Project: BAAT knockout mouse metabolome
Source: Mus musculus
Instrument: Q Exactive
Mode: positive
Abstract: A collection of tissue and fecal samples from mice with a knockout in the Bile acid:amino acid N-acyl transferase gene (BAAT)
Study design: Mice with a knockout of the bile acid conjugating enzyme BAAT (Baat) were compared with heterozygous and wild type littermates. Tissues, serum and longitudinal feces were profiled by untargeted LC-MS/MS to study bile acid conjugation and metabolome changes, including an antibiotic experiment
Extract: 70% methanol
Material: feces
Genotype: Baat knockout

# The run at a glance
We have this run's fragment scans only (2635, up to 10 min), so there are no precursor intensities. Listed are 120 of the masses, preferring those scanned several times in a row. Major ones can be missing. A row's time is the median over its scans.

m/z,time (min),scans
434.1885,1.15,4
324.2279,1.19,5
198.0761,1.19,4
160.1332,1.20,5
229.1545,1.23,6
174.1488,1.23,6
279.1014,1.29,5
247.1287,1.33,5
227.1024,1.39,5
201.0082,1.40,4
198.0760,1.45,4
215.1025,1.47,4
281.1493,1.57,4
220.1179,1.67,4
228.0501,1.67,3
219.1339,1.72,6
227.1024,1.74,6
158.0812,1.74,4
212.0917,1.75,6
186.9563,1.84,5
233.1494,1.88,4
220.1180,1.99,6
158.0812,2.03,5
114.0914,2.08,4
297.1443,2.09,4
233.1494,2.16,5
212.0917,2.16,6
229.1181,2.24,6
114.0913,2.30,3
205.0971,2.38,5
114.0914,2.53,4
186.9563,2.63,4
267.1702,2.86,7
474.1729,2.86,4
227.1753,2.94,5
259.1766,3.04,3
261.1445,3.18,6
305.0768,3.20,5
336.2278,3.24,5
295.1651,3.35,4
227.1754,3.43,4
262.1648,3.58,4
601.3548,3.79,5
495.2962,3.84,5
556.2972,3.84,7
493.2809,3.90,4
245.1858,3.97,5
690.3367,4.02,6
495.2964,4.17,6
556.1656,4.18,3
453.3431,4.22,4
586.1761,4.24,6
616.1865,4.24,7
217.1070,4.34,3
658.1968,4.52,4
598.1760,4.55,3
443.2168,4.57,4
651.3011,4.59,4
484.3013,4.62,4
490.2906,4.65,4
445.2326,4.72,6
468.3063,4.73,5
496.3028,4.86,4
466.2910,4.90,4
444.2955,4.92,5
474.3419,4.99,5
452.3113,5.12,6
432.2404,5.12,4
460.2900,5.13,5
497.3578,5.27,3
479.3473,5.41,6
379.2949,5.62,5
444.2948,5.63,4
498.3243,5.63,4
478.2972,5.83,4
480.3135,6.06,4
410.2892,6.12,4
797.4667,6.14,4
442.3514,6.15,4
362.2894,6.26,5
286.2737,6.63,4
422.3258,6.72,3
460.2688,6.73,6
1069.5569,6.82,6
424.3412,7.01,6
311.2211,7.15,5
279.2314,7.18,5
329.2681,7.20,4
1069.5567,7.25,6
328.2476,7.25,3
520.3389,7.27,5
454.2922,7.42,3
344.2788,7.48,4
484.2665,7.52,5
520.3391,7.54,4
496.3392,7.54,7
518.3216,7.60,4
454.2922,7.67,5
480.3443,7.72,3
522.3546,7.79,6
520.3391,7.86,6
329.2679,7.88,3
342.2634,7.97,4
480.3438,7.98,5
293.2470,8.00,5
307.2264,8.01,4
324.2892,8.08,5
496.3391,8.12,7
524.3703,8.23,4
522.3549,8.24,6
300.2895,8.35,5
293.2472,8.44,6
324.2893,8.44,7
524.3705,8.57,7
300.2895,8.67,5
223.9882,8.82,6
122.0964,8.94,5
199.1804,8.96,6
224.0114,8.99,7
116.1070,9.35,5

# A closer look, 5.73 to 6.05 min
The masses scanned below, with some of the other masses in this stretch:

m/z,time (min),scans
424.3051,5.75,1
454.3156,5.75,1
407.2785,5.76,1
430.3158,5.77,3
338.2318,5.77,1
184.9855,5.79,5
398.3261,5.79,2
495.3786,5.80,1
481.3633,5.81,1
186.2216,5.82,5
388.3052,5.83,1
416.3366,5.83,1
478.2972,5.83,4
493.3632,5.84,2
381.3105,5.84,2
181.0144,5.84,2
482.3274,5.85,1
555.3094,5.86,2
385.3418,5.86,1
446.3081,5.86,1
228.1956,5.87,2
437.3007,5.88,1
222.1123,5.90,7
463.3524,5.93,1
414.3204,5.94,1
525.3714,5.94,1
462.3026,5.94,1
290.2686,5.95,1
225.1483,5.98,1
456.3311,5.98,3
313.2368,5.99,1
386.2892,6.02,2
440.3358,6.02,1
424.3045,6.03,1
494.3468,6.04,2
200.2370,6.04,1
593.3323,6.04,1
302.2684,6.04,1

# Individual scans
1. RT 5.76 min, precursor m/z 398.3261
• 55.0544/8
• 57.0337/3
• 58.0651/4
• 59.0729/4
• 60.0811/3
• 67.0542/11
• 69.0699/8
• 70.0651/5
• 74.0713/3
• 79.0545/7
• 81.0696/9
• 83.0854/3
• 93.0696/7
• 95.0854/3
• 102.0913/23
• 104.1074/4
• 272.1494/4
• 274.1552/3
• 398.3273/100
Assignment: Best ion formula, uncertain: C23H44NO4+.
Peak formulas, by exact mass: m/z 55.0544 C4H7+; m/z 57.0337 C3H5O+; m/z 58.0651 C3H8N+; m/z 60.0811 C3H10N+; m/z 67.0542 C5H7+; m/z 69.0699 C5H9+; m/z 70.0651 C4H8N+; m/z 79.0545 C6H7+; m/z 81.0696 C6H9+; m/z 83.0854 C6H11+; m/z 93.0696 C7H9+; m/z 95.0854 C7H11+; m/z 102.0913 C5H12NO+; m/z 104.1074 C5H14NO+; m/z 398.3273 C23H44NO4+ (precursor)

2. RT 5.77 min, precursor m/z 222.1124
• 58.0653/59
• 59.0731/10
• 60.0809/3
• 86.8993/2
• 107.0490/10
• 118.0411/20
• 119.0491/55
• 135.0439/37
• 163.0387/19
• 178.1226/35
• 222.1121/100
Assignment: Composition C12H16NO3+; not identified further.
Peak formulas, by exact mass: m/z 58.0653 C3H8N+ (C9H8O3 lost); m/z 60.0809 C3H10N+ (C9H6O3 lost); m/z 107.0490 C7H7O+ (C5H9NO2 lost); m/z 118.0411 C8H6O+•; m/z 119.0491 C8H7O+ (C4H9NO2 lost); m/z 135.0439 C8H7O2+ (C4H9NO lost); m/z 163.0387 C9H7O3+ (C3H9N lost); m/z 178.1226 C11H16NO+ (CO2 lost); m/z 222.1121 C12H16NO3+ (precursor)

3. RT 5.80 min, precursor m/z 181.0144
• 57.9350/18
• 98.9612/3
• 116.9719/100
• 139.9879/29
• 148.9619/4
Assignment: Likely inorganic or metal-containing ion.

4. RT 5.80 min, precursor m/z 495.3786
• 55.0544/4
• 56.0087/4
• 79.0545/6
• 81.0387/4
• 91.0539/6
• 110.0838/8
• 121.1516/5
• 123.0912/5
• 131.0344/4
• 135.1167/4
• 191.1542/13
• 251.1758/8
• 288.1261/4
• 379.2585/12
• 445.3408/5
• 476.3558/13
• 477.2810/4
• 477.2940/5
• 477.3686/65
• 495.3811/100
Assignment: Best ion formula, uncertain: C28H51N2O5+.
Possible structures for C28H50N2O5 [M+H]+ (probability): 11% [O-][N+]12CCCC3(O)CCCCCCC4CCN5CCCC(O)(CCCCCCC(CC1)OC32)C5O4; 89% something else
Peak formulas, by exact mass: m/z 55.0544 C4H7+; m/z 79.0545 C6H7+; m/z 91.0539 C7H7+; m/z 123.0912 C7H11N2+; m/z 131.0344 C5H7O4+; m/z 135.1167 C10H15+; m/z 191.1542 C12H19N2+; m/z 251.1758 C14H23N2O2+; m/z 379.2585 C21H35N2O4+ (C7H16O lost); m/z 445.3408 C27H45N2O3+; m/z 477.3686 C28H49N2O4+ (H2O lost); m/z 495.3811 C28H51N2O5+ (precursor)

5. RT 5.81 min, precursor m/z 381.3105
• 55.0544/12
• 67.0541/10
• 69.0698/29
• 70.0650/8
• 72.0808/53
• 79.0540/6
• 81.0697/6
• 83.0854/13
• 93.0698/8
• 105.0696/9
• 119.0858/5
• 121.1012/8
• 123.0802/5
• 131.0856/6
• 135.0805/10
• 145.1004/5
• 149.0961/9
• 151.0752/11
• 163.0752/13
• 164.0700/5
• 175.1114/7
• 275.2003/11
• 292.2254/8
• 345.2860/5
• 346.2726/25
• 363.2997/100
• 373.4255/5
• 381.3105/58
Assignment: Best ion formula, uncertain: C22H41N2O3+.
Peak formulas, by exact mass: m/z 55.0544 C4H7+; m/z 67.0541 C5H7+; m/z 69.0698 C5H9+; m/z 70.0650 C4H8N+; m/z 72.0808 C4H10N+; m/z 79.0540 C6H7+; m/z 81.0697 C6H9+; m/z 83.0854 C6H11+; m/z 93.0698 C7H9+; m/z 105.0696 C8H9+; m/z 119.0858 C9H11+; m/z 121.1012 C9H13+; m/z 123.0802 C8H11O+; m/z 131.0856 C10H11+; m/z 135.0805 C9H11O+; m/z 145.1004 C11H13+; m/z 149.0961 C10H13O+; m/z 151.0752 C9H11O2+; m/z 163.0752 C10H11O2+; m/z 164.0700 C9H10NO2+; m/z 175.1114 C12H15O+; m/z 346.2726 C22H36NO2+ (H2O + NH3 lost); m/z 363.2997 C22H39N2O2+ (H2O lost); m/z 381.3105 C22H41N2O3+ (precursor)

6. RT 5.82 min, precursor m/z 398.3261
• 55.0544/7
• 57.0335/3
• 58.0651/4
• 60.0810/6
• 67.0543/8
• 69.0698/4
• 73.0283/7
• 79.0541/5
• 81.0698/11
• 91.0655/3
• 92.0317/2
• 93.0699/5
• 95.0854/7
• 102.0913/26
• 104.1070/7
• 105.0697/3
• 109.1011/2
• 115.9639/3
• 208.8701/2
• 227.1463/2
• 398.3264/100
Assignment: Best ion formula, uncertain: C23H44NO4+.
Peak formulas, by exact mass: m/z 55.0544 C4H7+; m/z 57.0335 C3H5O+; m/z 58.0651 C3H8N+; m/z 60.0810 C3H10N+; m/z 67.0543 C5H7+; m/z 69.0698 C5H9+; m/z 73.0283 C3H5O2+; m/z 79.0541 C6H7+; m/z 81.0698 C6H9+; m/z 93.0699 C7H9+; m/z 95.0854 C7H11+; m/z 102.0913 C5H12NO+; m/z 104.1070 C5H14NO+; m/z 105.0697 C8H9+; m/z 109.1011 C8H13+; m/z 398.3264 C23H44NO4+ (precursor)

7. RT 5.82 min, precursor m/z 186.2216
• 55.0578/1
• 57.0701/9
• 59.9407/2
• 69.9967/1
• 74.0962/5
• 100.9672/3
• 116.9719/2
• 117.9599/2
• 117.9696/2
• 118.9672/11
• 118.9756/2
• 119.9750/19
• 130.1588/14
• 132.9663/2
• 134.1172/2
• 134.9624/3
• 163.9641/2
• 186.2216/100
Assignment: Composition C12H28N+; not identified further.

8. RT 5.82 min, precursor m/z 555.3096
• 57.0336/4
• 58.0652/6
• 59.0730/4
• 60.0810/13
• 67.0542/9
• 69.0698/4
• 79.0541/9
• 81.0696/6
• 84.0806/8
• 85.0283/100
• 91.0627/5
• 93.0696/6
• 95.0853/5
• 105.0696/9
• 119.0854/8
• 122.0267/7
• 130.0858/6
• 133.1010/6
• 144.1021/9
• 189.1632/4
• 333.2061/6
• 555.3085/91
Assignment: Best ion formula, uncertain: C28H47N2O7S+. This ion alone may not settle the call.
Peak formulas, by exact mass: m/z 58.0652 C3H8N+; m/z 60.0810 C3H10N+; m/z 67.0542 C5H7+; m/z 79.0541 C6H7+; m/z 81.0696 C6H9+; m/z 84.0806 C5H10N+; m/z 85.0283 C4H5O2+; m/z 93.0696 C7H9+; m/z 95.0853 C7H11+; m/z 105.0696 C8H9+; m/z 119.0854 C9H11+; m/z 122.0267 C3H8NO2S+; m/z 130.0858 C6H12NO2+; m/z 133.1010 C10H13+; m/z 144.1021 C7H14NO2+; m/z 189.1632 C14H21+; m/z 333.2061 C20H29O4+; m/z 555.3085 C28H47N2O7S+ (precursor)

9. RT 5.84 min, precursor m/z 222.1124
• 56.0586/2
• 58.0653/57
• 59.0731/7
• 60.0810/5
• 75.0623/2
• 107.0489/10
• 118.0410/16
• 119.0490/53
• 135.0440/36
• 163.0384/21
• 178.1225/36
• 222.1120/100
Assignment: Composition C12H16NO3+; not identified further.
Peak formulas, by exact mass: m/z 58.0653 C3H8N+ (C9H8O3 lost); m/z 60.0810 C3H10N+ (C9H6O3 lost); m/z 107.0489 C7H7O+ (C5H9NO2 lost); m/z 118.0410 C8H6O+•; m/z 119.0490 C8H7O+ (C4H9NO2 lost); m/z 135.0440 C8H7O2+ (C4H9NO lost); m/z 163.0384 C9H7O3+ (C3H9N lost); m/z 178.1225 C11H16NO+ (CO2 lost); m/z 222.1120 C12H16NO3+ (precursor)

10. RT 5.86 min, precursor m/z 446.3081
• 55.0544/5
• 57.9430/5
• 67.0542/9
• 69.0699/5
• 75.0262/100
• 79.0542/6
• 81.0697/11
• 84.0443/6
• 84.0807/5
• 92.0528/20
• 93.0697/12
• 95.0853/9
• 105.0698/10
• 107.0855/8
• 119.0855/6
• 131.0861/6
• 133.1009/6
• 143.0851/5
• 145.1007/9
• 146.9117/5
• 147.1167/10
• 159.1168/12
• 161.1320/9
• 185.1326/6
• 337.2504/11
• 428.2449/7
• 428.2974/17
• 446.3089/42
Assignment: Best ion formula, uncertain: C27H44NO2S+.
Possible structures (probability): 17% CSCCNC(=O)CCC(C)C1CCC2C3C(O)C(O)C4CC(O)CCC4(C)C3CCC12C as [M+H-2H2O]+; 6% CSCCNC(=O)CCC(C)C1CCC2C3C(O)CC4CC(=O)CCC4(C)C3CCC12C as [M+H-H2O]+ (in silico); 77% something else
Peak formulas, by exact mass: m/z 55.0544 C4H7+; m/z 67.0542 C5H7+; m/z 69.0699 C5H9+; m/z 75.0262 C3H7S+; m/z 79.0542 C6H7+; m/z 81.0697 C6H9+; m/z 84.0443 C4H6NO+; m/z 84.0807 C5H10N+; m/z 92.0528 C3H10NS+; m/z 93.0697 C7H9+; m/z 95.0853 C7H11+; m/z 105.0698 C8H9+; m/z 107.0855 C8H11+; m/z 119.0855 C9H11+; m/z 131.0861 C10H11+; m/z 133.1009 C10H13+; m/z 143.0851 C11H11+; m/z 145.1007 C11H13+; m/z 147.1167 C11H15+; m/z 159.1168 C12H15+; m/z 161.1320 C12H17+; m/z 185.1326 C14H17+; m/z 428.2974 C27H42NOS+ (H2O lost); m/z 446.3089 C27H44NO2S+ (precursor)

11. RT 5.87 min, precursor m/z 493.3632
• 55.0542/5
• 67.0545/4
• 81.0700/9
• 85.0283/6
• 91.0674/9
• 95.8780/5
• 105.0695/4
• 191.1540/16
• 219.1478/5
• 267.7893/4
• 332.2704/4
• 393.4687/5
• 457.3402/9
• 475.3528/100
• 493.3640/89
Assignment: Composition C28H49N2O5+; not identified further. Likely class: Piperidines.
Possible structures for C28H48N2O5 [M+H]+ (probability): 12% [O-][N+]12CCCC3(O)CCCCCCC4CCN5CCCC(O)(C=CCCCCC(CC1)OC32)C5O4 (in silico); 88% something else
Peak formulas, by exact mass: m/z 55.0542 C4H7+; m/z 81.0700 C6H9+; m/z 85.0283 C4H5O2+; m/z 105.0695 C8H9+; m/z 191.1540 C12H19N2+; m/z 475.3528 C28H47N2O4+ (H2O lost); m/z 493.3640 C28H49N2O5+ (precursor)

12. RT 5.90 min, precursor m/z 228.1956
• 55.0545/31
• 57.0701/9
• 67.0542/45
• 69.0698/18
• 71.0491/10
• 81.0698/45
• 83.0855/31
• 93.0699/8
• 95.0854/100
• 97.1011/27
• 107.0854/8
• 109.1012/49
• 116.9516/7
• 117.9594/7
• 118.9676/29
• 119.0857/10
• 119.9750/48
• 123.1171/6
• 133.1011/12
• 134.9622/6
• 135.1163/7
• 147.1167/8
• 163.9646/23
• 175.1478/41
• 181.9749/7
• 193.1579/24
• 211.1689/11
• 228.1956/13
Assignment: Composition C13H26NO2+; not identified further.
Peak formulas, by exact mass: m/z 55.0545 C4H7+ (C9H19NO2 lost); m/z 57.0701 C4H9+ (C9H17NO2 lost); m/z 67.0542 C5H7+ (C8H19NO2 lost); m/z 69.0698 C5H9+ (C8H17NO2 lost); m/z 71.0491 C4H7O+ (C9H19NO lost); m/z 81.0698 C6H9+ (C7H17NO2 lost); m/z 83.0855 C6H11+ (C7H15NO2 lost); m/z 93.0699 C7H9+; m/z 95.0854 C7H11+ (C6H15NO2 lost); m/z 97.1011 C7H13+ (C6H13NO2 lost); m/z 107.0854 C8H11+; m/z 109.1012 C8H13+ (C5H13NO2 lost); m/z 119.0857 C9H11+; m/z 123.1171 C9H15+ (C4H11NO2 lost); m/z 133.1011 C10H13+; m/z 135.1163 C10H15+; m/z 147.1167 C11H15+; m/z 175.1478 C13H19+ (2 H2O + NH3 lost); m/z 193.1579 C13H21O+ (H2O + NH3 lost); m/z 211.1689 C13H23O2+ (NH3 lost); m/z 228.1956 C13H26NO2+ (precursor)

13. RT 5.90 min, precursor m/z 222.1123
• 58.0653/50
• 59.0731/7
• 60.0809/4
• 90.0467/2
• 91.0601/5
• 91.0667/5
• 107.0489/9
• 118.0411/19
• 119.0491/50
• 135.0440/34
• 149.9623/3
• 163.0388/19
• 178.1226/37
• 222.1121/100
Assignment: Composition C12H16NO3+; not identified further.
Peak formulas, by exact mass: m/z 58.0653 C3H8N+ (C9H8O3 lost); m/z 60.0809 C3H10N+ (C9H6O3 lost); m/z 107.0489 C7H7O+ (C5H9NO2 lost); m/z 118.0411 C8H6O+•; m/z 119.0491 C8H7O+ (C4H9NO2 lost); m/z 135.0440 C8H7O2+ (C4H9NO lost); m/z 163.0388 C9H7O3+ (C3H9N lost); m/z 178.1226 C11H16NO+ (CO2 lost); m/z 222.1121 C12H16NO3+ (precursor)

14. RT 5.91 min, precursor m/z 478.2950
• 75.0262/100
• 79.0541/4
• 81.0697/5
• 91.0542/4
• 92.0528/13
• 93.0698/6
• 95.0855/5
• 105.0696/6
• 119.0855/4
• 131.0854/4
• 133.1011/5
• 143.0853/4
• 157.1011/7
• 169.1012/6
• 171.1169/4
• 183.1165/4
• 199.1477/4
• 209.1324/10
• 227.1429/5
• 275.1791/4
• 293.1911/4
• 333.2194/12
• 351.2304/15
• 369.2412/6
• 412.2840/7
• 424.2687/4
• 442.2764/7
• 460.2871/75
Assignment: Fragments with one fitting formula: 169.1012 C13H13+, 157.1011 C12H13+, 133.1011 C10H13+, 105.0696 C8H9+, 93.0698 C7H9+. No confident formula. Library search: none.

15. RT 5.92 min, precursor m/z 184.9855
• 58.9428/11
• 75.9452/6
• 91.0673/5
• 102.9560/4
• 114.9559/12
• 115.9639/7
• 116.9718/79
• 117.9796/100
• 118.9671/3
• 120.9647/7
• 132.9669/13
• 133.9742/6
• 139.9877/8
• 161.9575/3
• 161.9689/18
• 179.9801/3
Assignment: Likely inorganic or metal-containing ion.

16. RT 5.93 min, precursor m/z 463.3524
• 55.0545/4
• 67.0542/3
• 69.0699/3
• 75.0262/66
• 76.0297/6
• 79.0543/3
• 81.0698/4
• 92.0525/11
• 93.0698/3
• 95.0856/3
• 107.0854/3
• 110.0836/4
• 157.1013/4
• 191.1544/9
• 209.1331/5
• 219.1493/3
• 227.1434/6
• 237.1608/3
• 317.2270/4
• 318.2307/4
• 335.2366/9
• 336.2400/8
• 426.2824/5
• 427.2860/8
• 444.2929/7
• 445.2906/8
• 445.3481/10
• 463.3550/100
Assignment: Composition C27H47N2O4+; not identified further. This scan alone may not settle the call.

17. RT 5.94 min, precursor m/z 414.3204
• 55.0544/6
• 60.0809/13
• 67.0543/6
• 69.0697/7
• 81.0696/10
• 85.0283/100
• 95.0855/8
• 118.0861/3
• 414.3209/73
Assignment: CAR 16:1;O, C23H43NO5, [M+H]+; acylcarnitine by its class-specific fragments.
Peak formulas, by exact mass: m/z 55.0544 C4H7+; m/z 60.0809 C3H10N+; m/z 67.0543 C5H7+; m/z 69.0697 C5H9+; m/z 81.0696 C6H9+; m/z 85.0283 C4H5O2+; m/z 95.0855 C7H11+; m/z 414.3209 C23H44NO5+ (precursor)

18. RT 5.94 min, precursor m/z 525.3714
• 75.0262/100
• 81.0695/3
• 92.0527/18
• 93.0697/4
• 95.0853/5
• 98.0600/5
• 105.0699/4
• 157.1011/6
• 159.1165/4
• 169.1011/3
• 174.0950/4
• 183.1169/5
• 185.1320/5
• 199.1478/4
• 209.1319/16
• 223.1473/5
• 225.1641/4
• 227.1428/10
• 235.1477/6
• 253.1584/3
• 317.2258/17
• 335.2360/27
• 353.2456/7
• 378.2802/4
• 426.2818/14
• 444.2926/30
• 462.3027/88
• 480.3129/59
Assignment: Mass differences fit C2H7N to 480.3129. Ranked ion formulas (unconfirmed): C29H53N2O4S+, score 0.71. If C29H53N2O4S+: peaks explained: 480.3129 C27H46NO4S+, 462.3027 C27H44NO3S+, 444.2926 C27H42NO2S+, 426.2818 C27H40NOS+, 353.2456 C16H37N2O4S+, 335.2360 C16H35N2O3S+, 317.2258 C16H33N2O2S+, 227.1428 C16H19O+, 199.1478 C15H19+, 185.1320 C14H17+, 183.1169 C14H15+, 157.1011 C12H13+, 98.0600 C5H8NO+, 95.0853 C7H11+, 93.0697 C7H9+, 92.0527 C3H10NS+, 75.0262 C3H7S+. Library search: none.

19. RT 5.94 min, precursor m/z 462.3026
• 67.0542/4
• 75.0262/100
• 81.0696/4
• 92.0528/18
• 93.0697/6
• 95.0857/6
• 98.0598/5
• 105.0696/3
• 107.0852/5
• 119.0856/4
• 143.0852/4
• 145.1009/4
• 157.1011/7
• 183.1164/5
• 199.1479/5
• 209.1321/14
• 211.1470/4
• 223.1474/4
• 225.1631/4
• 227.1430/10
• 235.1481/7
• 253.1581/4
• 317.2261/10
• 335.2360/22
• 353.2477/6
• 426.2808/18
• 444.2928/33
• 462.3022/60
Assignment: Best ion formula, uncertain: C27H44NO3S+.
Peak formulas, by exact mass: m/z 75.0262 C3H7S+; m/z 92.0528 C3H10NS+; m/z 93.0697 C7H9+; m/z 95.0857 C7H11+; m/z 98.0598 C5H8NO+; m/z 107.0852 C8H11+; m/z 143.0852 C11H11+; m/z 157.1011 C12H13+; m/z 183.1164 C14H15+; m/z 199.1479 C15H19+; m/z 209.1321 C16H17+; m/z 227.1430 C16H19O+; m/z 235.1481 C18H19+; m/z 317.2261 C24H29+; m/z 335.2360 C24H31O+; m/z 353.2477 C24H33O2+; m/z 426.2808 C27H40NOS+ (2 H2O lost); m/z 444.2928 C27H42NO2S+ (H2O lost); m/z 462.3022 C27H44NO3S+ (precursor)

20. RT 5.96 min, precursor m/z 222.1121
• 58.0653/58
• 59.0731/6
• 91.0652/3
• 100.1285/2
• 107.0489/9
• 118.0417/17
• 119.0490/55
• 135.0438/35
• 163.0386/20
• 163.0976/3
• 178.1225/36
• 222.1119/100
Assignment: Composition C12H16NO3+; not identified further.
Peak formulas, by exact mass: m/z 58.0653 C3H8N+ (C9H8O3 lost); m/z 107.0489 C7H7O+ (C5H9NO2 lost); m/z 118.0417 C8H6O+•; m/z 119.0490 C8H7O+ (C4H9NO2 lost); m/z 135.0438 C8H7O2+ (C4H9NO lost); m/z 163.0386 C9H7O3+ (C3H9N lost); m/z 178.1225 C11H16NO+ (CO2 lost); m/z 222.1119 C12H16NO3+ (precursor)

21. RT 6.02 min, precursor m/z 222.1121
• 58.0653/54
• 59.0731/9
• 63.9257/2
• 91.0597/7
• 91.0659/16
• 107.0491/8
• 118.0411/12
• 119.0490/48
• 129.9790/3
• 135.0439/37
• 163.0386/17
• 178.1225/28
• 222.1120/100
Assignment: Composition C12H16NO3+; not identified further.
Peak formulas, by exact mass: m/z 58.0653 C3H8N+ (C9H8O3 lost); m/z 107.0491 C7H7O+ (C5H9NO2 lost); m/z 118.0411 C8H6O+•; m/z 119.0490 C8H7O+ (C4H9NO2 lost); m/z 135.0439 C8H7O2+ (C4H9NO lost); m/z 163.0386 C9H7O3+ (C3H9N lost); m/z 178.1225 C11H16NO+ (CO2 lost); m/z 222.1120 C12H16NO3+ (precursor)

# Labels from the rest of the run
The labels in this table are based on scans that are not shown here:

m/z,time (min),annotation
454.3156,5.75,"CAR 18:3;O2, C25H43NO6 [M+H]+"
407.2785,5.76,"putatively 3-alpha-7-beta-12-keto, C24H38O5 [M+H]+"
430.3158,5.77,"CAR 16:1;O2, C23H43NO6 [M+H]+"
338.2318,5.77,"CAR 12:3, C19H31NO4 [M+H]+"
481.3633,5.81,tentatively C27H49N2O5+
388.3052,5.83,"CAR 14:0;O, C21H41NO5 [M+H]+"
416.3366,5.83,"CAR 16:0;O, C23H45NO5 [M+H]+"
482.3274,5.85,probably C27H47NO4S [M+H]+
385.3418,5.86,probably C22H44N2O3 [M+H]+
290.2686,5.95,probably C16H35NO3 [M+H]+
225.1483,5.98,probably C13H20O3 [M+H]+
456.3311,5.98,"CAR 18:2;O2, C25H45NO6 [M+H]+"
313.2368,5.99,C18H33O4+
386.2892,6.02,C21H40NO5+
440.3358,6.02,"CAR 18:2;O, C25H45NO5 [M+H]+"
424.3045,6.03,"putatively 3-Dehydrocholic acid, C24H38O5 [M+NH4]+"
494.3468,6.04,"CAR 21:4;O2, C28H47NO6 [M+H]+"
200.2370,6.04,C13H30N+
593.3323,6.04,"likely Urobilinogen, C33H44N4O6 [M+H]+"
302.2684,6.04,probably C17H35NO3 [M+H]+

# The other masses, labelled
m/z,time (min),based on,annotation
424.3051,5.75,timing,probably [M+NH4]+ of the molecule that gives 407.2785 (putatively 3-alpha-7-beta-12-keto)
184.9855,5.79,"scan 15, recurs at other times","probably an inorganic or metal-containing ion (perhaps background, or a peak's tail)"
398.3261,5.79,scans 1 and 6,tentatively C23H44NO4+
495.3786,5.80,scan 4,tentatively C28H51N2O5+
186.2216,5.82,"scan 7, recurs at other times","probably C12H28N+ (perhaps background, or a peak's tail)"
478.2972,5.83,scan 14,no label
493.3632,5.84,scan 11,C28H49N2O5+
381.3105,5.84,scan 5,tentatively C22H41N2O3+
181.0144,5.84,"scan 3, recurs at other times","probably an inorganic or metal-containing ion (perhaps background, or a peak's tail)"
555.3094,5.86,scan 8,tentatively C28H47N2O7S+
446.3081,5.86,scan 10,tentatively C27H44NO2S+
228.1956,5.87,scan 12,C13H26NO2+
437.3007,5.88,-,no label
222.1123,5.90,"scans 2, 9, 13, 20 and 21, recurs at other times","C12H16NO3+ (perhaps background, or a peak's tail)"
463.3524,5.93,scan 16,probably C27H47N2O4+
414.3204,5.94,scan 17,"CAR 16:1;O, C23H43NO5 [M+H]+"
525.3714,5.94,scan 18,no label
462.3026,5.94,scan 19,tentatively C27H44NO3S+

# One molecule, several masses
- At 5.76 min, 2 masses probably come from one molecule, putatively 3-alpha-7-beta-12-keto (C24H38O5): 407.2785 [M+H]+ and 424.3051 [M+NH4]+.